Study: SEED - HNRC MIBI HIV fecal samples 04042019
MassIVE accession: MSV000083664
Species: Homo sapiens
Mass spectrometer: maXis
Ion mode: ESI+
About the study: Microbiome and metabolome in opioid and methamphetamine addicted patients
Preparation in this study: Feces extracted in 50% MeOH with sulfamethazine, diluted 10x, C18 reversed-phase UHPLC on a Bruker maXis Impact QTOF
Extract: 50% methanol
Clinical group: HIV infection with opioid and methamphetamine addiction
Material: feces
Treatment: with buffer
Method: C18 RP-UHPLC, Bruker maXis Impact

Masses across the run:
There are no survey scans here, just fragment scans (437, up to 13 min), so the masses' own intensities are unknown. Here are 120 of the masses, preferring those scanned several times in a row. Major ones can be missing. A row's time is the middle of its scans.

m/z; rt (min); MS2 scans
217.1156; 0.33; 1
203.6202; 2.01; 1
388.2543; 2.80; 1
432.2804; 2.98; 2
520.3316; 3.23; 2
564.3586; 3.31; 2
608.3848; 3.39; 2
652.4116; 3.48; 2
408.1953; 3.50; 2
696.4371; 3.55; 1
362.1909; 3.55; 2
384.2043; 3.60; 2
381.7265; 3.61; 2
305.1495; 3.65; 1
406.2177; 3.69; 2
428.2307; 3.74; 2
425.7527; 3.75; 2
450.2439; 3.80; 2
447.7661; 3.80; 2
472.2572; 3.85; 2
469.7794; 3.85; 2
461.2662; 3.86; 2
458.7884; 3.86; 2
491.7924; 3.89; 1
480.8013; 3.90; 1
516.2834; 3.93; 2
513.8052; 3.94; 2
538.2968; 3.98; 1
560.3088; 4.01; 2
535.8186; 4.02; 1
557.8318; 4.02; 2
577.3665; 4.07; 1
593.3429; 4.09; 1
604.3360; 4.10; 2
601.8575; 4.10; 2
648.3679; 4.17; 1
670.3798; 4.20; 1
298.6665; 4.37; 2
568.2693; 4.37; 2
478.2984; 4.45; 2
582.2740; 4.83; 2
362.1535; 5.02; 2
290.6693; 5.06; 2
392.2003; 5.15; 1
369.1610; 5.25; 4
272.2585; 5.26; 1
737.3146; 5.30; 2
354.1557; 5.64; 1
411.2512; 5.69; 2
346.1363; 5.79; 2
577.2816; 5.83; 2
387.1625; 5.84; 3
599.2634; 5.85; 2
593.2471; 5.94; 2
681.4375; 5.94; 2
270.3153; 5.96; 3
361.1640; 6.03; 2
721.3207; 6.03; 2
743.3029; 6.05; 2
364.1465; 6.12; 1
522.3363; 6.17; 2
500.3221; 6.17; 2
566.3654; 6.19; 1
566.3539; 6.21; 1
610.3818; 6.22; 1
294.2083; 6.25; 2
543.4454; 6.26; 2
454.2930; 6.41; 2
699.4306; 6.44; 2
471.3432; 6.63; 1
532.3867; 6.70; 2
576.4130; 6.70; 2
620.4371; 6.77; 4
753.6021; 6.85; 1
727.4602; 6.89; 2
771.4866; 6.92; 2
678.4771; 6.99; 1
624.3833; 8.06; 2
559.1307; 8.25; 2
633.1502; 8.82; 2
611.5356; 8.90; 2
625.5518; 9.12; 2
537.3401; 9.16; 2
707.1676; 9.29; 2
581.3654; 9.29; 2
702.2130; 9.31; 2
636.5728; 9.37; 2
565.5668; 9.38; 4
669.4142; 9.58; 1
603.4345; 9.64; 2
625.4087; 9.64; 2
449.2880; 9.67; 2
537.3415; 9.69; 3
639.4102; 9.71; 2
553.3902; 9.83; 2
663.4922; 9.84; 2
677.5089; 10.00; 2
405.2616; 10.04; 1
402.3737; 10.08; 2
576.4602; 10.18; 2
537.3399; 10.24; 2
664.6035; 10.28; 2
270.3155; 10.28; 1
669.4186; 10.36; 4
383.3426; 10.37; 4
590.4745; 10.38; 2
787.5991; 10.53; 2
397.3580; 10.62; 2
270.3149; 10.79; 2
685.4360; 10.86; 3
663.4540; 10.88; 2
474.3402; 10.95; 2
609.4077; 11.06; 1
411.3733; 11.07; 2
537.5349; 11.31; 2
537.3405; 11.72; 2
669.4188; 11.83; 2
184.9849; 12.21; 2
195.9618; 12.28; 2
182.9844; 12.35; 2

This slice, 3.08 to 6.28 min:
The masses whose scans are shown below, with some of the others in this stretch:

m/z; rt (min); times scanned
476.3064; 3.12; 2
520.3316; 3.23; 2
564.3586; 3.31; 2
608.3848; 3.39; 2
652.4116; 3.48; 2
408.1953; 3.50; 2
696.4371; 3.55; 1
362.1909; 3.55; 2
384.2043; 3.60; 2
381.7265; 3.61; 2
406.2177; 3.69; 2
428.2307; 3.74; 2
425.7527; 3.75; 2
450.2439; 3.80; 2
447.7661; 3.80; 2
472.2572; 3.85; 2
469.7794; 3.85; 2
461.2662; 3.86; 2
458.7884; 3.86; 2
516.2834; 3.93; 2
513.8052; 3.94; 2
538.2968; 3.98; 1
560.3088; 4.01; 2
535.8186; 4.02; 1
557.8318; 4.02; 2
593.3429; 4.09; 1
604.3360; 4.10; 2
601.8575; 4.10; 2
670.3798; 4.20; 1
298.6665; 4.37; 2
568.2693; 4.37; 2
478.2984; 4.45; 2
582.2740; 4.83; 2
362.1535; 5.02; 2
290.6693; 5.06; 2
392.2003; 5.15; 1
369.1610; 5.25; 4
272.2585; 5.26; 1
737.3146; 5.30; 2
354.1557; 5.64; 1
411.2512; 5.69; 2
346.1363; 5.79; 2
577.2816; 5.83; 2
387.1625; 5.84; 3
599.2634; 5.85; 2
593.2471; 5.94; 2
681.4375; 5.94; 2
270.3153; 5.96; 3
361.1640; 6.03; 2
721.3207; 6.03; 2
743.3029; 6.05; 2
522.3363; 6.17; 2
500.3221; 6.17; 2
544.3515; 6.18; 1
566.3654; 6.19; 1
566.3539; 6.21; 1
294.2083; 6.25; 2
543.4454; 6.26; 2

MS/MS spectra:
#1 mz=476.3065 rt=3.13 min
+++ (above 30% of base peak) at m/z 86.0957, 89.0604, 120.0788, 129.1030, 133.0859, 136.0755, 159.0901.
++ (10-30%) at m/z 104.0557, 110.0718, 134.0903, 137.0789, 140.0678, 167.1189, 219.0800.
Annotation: Best ion formula, uncertain: C20H46NO11+.

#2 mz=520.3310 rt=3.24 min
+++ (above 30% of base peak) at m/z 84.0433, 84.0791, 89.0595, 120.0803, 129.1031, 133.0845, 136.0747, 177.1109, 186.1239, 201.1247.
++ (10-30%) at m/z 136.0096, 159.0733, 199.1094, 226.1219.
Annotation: Best ion formula, uncertain: C22H50NO12+. This scan alone may not settle the call. Confidence 0.82.
Annotated peaks: 226.1219 C15H16NO+; 177.1109 C8H17O4+; 133.0845 C6H13O3+; 89.0595 C4H9O2+

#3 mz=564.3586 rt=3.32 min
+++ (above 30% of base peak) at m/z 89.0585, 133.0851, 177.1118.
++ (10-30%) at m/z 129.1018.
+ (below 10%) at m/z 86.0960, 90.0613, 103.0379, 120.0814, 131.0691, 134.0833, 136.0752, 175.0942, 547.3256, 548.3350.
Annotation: [M+NH4]+ of C24H50O13, probably dodecaethylene glycol, OCCOCCOCCOCCOCCOCCOCCOCCOCCOCCOCCOCCO. Confidence 0.74.
Possible structures for C24H50O13 [M+NH4]+ (probability): dodecaethylene glycol, OCCOCCOCCOCCOCCOCCOCCOCCOCCOCCOCCOCCO (0.74); not listed (0.26)
Annotated peaks: 177.1118 C8H17O4+; 133.0851 C6H13O3+; 131.0691 C6H11O3+; 103.0379 C4H7O3+; 89.0585 C4H9O2+

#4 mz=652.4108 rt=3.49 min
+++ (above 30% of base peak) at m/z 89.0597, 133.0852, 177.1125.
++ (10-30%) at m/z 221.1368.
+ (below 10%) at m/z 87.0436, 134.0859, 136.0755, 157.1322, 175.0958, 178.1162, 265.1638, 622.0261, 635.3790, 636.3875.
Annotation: [M+NH4]+ of C28H58O15, probably HO-PEG14-OH, OCCOCCOCCOCCOCCOCCOCCOCCOCCOCCOCCOCCOCCOCCO. Confidence 0.84. Likely class: Organooxygen compounds.
Possible structures for C28H58O15 [M+NH4]+ (probability): HO-PEG14-OH, OCCOCCOCCOCCOCCOCCOCCOCCOCCOCCOCCOCCOCCOCCO (0.84); not listed (0.16)
Annotated peaks: 265.1638 C12H25O6+; 221.1368 C10H21O5+; 175.0958 C8H15O4+; 133.0852 C6H13O3+; 89.0597 C4H9O2+; 87.0436 C4H7O2+

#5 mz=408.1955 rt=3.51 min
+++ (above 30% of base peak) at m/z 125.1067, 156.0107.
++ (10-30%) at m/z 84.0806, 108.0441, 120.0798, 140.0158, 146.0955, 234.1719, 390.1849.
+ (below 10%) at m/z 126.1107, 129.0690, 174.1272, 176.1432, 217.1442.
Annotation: Tentatively CC(C)(O)CN(CC(O)C(N)Cc1ccccc1)S(=O)(=O)c1ccc(N)cc1 (C20H29N3O4S, [M+H]+). Confidence 0.63. Likely class: Benzene and substituted derivatives.
Possible structures for C20H29N3O4S [M+H]+ (probability): CC(C)(O)CN(CC(O)C(N)Cc1ccccc1)S(=O)(=O)c1ccc(N)cc1 (0.63); not listed (0.37)
Annotated peaks: 390.1849 C20H28N3O3S+ (loss of H2O); 234.1719 C14H22N2O+•; 176.1432 C12H18N+; 174.1272 C12H16N+; 156.0107 C6H6NO2S+; 146.0955 C10H12N+; 140.0158 C6H6NOS+; 129.0690 C10H9+; 125.1067 C7H13N2+; 120.0798 C8H10N+; 108.0441 C6H6NO+; 84.0806 C5H10N+

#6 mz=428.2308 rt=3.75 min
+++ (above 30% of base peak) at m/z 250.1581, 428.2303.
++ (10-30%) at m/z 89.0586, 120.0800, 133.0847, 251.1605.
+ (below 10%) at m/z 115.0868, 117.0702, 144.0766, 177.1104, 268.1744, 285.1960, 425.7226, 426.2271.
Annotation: By mass alone: 120.0800 C8H10N+, 117.0702 C9H9+, 89.0586 C4H9O2+. Possible markers: 120.0800 (phenylalanine immonium), 89.0586 (polyethylene glycol unit). No confident formula. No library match.

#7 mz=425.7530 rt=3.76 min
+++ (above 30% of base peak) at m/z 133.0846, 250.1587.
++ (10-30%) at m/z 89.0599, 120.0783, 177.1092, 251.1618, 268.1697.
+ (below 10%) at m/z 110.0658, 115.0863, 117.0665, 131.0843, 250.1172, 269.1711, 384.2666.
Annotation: By mass alone: 115.0863 C5H11N2O+, 89.0599 C4H9O2+. No confident formula. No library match.

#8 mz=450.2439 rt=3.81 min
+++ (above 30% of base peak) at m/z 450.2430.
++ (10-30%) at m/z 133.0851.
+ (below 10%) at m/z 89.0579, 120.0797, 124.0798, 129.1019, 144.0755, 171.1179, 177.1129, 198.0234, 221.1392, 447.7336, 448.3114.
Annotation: By mass alone: 144.0755 C5H10N3O2+, 129.1019 C6H13N2O+, 120.0797 C8H10N+. Possible markers: 120.0797 (phenylalanine immonium). No confident formula. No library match.

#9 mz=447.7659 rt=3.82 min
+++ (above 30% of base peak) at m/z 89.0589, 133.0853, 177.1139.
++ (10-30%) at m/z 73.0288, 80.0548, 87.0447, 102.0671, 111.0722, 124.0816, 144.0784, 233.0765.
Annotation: By mass alone: 133.0853 C6H13O3+, 89.0589 C4H9O2+, 73.0288 C3H5O2+. Possible markers: 133.0853 (polyethylene glycol unit), 89.0589 (polyethylene glycol unit). No confident formula. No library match.

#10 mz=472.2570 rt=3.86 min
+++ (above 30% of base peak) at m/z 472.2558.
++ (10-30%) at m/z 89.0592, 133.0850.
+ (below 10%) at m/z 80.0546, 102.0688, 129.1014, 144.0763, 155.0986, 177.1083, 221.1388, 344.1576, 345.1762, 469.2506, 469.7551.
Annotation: Best ion formula, uncertain: C27H35N3NaO3+. This ion alone may not settle the call. Confidence 0.59.
Annotated peaks: 472.2558 C27H35N3NaO3+ precursor; 144.0763 C5H10N3O2+; 129.1014 C6H13N2O+

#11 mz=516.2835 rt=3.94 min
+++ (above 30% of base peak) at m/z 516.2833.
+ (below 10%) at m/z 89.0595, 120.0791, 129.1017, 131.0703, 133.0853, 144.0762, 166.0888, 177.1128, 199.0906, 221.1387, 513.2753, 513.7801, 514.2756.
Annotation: By mass alone: 144.0762 C5H10N3O2+, 131.0703 C6H11O3+, 129.1017 C6H13N2O+, 89.0595 C4H9O2+. Possible markers: 89.0595 (polyethylene glycol unit). No confident formula. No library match.

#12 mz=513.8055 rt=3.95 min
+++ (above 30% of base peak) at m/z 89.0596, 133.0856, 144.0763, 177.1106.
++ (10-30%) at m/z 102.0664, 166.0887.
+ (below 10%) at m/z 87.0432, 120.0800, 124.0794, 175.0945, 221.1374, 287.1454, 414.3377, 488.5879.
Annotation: By mass alone: 144.0763 C5H10N3O2+, 133.0856 C6H13O3+, 120.0800 C8H10N+, 89.0596 C4H9O2+, 87.0432 C4H7O2+. Possible markers: 133.0856 (polyethylene glycol unit), 89.0596 (polyethylene glycol unit). No confident formula. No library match.

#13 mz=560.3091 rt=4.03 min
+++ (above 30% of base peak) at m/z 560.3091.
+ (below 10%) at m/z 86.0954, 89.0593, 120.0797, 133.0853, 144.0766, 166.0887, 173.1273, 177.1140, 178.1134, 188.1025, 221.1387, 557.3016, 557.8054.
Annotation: By mass alone: 133.0853 C6H13O3+, 120.0797 C8H10N+, 89.0593 C4H9O2+, 86.0954 C5H12N+. Possible markers: 133.0853 (polyethylene glycol unit), 89.0593 (polyethylene glycol unit). No confident formula. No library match.

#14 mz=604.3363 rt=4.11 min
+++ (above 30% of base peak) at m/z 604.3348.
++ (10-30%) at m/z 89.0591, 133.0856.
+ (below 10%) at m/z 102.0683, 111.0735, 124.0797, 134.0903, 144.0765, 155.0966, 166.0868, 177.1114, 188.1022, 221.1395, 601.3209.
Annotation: By mass alone: 133.0856 C6H13O3+, 89.0591 C4H9O2+. Possible markers: 133.0856 (polyethylene glycol unit), 89.0591 (polyethylene glycol unit). No confident formula. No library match.

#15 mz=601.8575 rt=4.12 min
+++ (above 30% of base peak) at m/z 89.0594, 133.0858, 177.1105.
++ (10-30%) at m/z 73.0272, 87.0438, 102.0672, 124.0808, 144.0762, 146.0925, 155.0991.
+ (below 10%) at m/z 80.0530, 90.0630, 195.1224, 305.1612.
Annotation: By mass alone: 144.0762 C5H10N3O2+, 133.0858 C6H13O3+, 89.0594 C4H9O2+, 87.0438 C4H7O2+. Possible markers: 133.0858 (polyethylene glycol unit), 89.0594 (polyethylene glycol unit). No confident formula. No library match.

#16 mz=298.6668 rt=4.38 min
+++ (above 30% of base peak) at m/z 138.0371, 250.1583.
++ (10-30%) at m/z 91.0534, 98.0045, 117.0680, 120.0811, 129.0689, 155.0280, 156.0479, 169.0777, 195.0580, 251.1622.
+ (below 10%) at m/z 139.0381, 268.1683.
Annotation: By mass alone: 91.0534 C7H7+. Possible markers: 91.0534 (benzyl or tropylium). No confident formula. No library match.

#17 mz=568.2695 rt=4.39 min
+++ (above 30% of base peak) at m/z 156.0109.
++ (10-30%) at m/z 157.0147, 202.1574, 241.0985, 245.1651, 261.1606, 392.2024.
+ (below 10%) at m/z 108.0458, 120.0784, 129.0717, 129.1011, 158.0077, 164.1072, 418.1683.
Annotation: Best ion formula, uncertain: C27H42N3O8S+. Confidence 0.70. Likely class: Benzene and substituted derivatives.
Annotated peaks: 418.1683 C22H28NO5S+ (loss of C5H14N2O3); 245.1651 C15H21N2O+; 241.0985 C11H17N2O2S+; 202.1574 C14H20N+; 164.1072 C10H14NO+; 158.0077 C5H4NO5+; 156.0109 C6H6NO2S+; 129.1011 C6H13N2O+

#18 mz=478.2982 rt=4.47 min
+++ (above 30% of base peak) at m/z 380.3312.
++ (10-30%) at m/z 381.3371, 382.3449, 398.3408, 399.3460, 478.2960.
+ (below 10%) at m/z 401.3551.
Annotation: Best ion formula, uncertain: C27H44NO4S+. Confidence 0.63. Likely class: Steroids and steroid derivatives.
Annotated peaks: 478.2960 C27H44NO4S+ precursor; 398.3408 C27H44NO+ (loss of SO3); 382.3449 C27H44N+ (loss of O4S); 380.3312 C27H42N+ (loss of H2O4S)

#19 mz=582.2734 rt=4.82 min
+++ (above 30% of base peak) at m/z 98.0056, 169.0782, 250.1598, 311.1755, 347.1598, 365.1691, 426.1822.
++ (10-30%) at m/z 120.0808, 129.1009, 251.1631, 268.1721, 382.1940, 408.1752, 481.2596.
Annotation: Tentatively CNC(=O)NC(C(=O)NC(Cc1ccccc1)CC(O)C(Cc1ccccc1)NC(=O)OCc1cncs1)C(C)C (C30H39N5O5S, [M+H]+). Confidence 0.64. Likely class: Carboxylic acids and derivatives.
Possible structures for C30H39N5O5S [M+H]+ (probability): CNC(=O)NC(C(=O)NC(Cc1ccccc1)CC(O)C(Cc1ccccc1)NC(=O)OCc1cncs1)C(C)C (0.64); not listed (0.36)
Annotated peaks: 426.1822 C23H28N3O3S+ (loss of C7H12N2O2); 408.1752 C28H26NS+; 382.1940 C22H28N3OS+; 365.1691 C16H23N5O5+•; 347.1598 C18H23N2O5+; 311.1755 C19H23N2O2+; 268.1721 C15H26NOS+; 169.0782 C8H13N2S+; 129.1009 C6H13N2O+; 120.0808 C8H10N+; 98.0056 C4H4NS+

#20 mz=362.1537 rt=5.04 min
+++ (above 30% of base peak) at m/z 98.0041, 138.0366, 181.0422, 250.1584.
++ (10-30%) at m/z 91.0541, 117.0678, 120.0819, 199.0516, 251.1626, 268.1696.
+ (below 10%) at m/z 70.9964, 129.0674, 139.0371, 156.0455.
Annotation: By mass alone: 91.0541 C7H7+. No confident formula. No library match.

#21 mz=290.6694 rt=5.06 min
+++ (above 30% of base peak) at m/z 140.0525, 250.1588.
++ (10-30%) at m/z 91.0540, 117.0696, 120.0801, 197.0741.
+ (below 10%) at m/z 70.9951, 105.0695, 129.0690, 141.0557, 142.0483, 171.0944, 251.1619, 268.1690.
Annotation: No confident formula. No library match.

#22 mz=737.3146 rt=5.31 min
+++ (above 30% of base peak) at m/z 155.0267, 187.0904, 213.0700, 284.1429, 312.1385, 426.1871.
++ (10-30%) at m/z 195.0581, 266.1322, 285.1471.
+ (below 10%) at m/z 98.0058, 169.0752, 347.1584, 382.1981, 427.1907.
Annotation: Tentatively Hydroxy Ritonavir, CC(C)C(NC(=O)N(C)Cc1csc(C(C)(C)O)n1)C(=O)NC(Cc1ccccc1)CC(O)C(Cc1ccccc1)NC(=O)OCc1cncs1 (C37H48N6O6S2, [M+H]+). Confidence 0.67. Likely class: Carboxylic acids and derivatives.
Possible structures for C37H48N6O6S2 [M+H]+ (probability): Hydroxy Ritonavir, CC(C)C(NC(=O)N(C)Cc1csc(C(C)(C)O)n1)C(=O)NC(Cc1ccccc1)CC(O)C(Cc1ccccc1)NC(=O)OCc1cncs1 (0.67); not listed (0.33)
Annotated peaks: 213.0700 C17H9+; 195.0581 C9H11N2OS+; 155.0267 C6H7N2OS+; 98.0058 C4H4NS+

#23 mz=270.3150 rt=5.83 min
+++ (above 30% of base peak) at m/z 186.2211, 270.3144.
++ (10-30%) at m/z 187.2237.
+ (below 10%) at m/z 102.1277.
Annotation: Best ion formula, uncertain: C18H40N+. Confidence 0.80.
Annotated peaks: 270.3144 C18H40N+ precursor; 186.2211 C12H28N+ (loss of C6H12); 102.1277 C6H16N+ (loss of C12H24)

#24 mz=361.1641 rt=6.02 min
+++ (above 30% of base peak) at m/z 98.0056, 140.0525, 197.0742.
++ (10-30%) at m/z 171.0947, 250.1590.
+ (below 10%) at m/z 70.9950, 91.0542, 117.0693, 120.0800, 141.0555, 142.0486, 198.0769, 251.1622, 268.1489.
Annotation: By mass alone: 117.0693 C9H9+. Formula candidates: C12H29N2O8S+ 0.08. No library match.

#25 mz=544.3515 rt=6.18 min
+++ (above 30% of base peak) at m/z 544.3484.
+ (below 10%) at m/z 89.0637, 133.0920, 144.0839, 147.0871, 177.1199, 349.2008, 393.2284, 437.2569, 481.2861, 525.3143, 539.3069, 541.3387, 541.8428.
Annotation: No confident formula. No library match.

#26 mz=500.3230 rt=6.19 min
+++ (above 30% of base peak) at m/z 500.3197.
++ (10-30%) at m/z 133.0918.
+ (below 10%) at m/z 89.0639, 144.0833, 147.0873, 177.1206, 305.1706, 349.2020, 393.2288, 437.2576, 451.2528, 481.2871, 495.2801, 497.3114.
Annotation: No confident formula. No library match.

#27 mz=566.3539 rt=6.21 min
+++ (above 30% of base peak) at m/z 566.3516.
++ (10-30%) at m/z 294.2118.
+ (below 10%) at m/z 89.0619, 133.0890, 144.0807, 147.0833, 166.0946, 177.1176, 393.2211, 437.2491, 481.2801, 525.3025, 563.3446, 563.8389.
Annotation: By mass alone: 144.0807 C10H10N+. No confident formula. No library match.

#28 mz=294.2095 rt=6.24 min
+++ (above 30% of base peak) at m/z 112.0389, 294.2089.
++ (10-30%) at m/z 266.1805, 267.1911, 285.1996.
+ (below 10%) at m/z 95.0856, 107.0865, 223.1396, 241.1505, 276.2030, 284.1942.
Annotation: No confident formula. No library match.

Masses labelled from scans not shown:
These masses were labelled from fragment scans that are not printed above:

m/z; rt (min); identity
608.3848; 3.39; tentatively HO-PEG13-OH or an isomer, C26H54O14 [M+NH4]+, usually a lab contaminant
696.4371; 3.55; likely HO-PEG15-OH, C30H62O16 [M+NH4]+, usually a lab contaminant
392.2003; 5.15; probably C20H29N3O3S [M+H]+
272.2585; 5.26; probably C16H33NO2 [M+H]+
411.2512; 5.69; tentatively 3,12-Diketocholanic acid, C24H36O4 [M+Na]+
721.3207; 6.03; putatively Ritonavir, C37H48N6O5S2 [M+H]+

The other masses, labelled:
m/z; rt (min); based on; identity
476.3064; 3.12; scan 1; tentatively C20H46NO11+
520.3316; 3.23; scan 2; tentatively C22H50NO12+, in a PEG-type series, so probably a contaminant
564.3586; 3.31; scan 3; likely dodecaethylene glycol, C24H50O13 [M+NH4]+, usually a lab contaminant
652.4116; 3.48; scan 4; likely HO-PEG14-OH, C28H58O15 [M+NH4]+, usually a lab contaminant
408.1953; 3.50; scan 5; tentatively CC(C)(O)CN(CC(O)C(N)Cc1ccccc1)S(=O)(=O)c1ccc(N)cc1, C20H29N3O4S [M+H]+
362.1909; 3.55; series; likely a PEG-type polymer or detergent, in a series 44.026 Da apart in neutral mass
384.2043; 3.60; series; likely a PEG-type polymer or detergent, in a series 44.026 Da apart in neutral mass
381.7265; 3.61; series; likely a PEG-type polymer or detergent, in a series 44.026 Da apart in neutral mass
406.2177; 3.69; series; likely a PEG-type polymer or detergent, in a series 44.026 Da apart in neutral mass
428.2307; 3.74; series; likely a PEG-type polymer or detergent, in a series 44.026 Da apart in neutral mass
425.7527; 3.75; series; likely a PEG-type polymer or detergent, in a series 44.026 Da apart in neutral mass
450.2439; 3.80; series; likely a PEG-type polymer or detergent, in a series 44.026 Da apart in neutral mass
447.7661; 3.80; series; likely a PEG-type polymer or detergent, in a series 44.026 Da apart in neutral mass
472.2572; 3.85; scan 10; tentatively C27H35N3NaO3+
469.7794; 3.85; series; likely a PEG-type polymer or detergent, in a series 44.026 Da apart in neutral mass
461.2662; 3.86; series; likely a PEG-type polymer or detergent, in a series 44.026 Da apart in neutral mass
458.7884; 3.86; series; likely a PEG-type polymer or detergent, in a series 44.026 Da apart in neutral mass
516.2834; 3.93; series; likely a PEG-type polymer or detergent, in a series 44.026 Da apart in neutral mass
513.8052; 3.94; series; likely a PEG-type polymer or detergent, in a series 44.026 Da apart in neutral mass
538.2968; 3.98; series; likely a PEG-type polymer or detergent, in a series 44.026 Da apart in neutral mass
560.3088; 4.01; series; likely a PEG-type polymer or detergent, in a series 44.026 Da apart in neutral mass
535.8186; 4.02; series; likely a PEG-type polymer or detergent, in a series 44.026 Da apart in neutral mass
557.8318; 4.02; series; likely a PEG-type polymer or detergent, in a series 44.026 Da apart in neutral mass
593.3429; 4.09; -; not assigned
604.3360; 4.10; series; likely a PEG-type polymer or detergent, in a series 44.026 Da apart in neutral mass
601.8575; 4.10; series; likely a PEG-type polymer or detergent, in a series 44.026 Da apart in neutral mass
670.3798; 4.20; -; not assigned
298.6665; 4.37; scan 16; not assigned
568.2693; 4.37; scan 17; tentatively C27H42N3O8S+
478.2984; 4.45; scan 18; tentatively C27H44NO4S+
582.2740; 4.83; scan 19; tentatively CNC(=O)NC(C(=O)NC(Cc1ccccc1)CC(O)C(Cc1ccccc1)NC(=O)OCc1cncs1)C(C)C, C30H39N5O5S [M+H]+
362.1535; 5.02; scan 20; not assigned
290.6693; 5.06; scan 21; not assigned
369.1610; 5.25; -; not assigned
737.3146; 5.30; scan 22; tentatively Hydroxy Ritonavir, C37H48N6O6S2 [M+H]+
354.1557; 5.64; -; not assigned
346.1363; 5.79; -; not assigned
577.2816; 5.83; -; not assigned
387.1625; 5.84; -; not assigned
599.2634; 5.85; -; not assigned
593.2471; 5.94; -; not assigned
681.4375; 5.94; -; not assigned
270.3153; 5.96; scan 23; tentatively C18H40N+
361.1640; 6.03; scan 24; not assigned
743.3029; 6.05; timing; probably [M+Na]+ of the molecule that gives 721.3207 (putatively Ritonavir)
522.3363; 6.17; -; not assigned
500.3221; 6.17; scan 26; not assigned
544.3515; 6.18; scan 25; not assigned
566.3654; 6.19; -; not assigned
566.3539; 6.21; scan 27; not assigned
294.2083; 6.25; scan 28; not assigned
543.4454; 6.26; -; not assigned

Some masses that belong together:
- At 6.03 min, 2 masses probably come from one molecule, putatively Ritonavir (C37H48N6O5S2): 721.3207 [M+H]+ and 743.3029 [M+Na]+.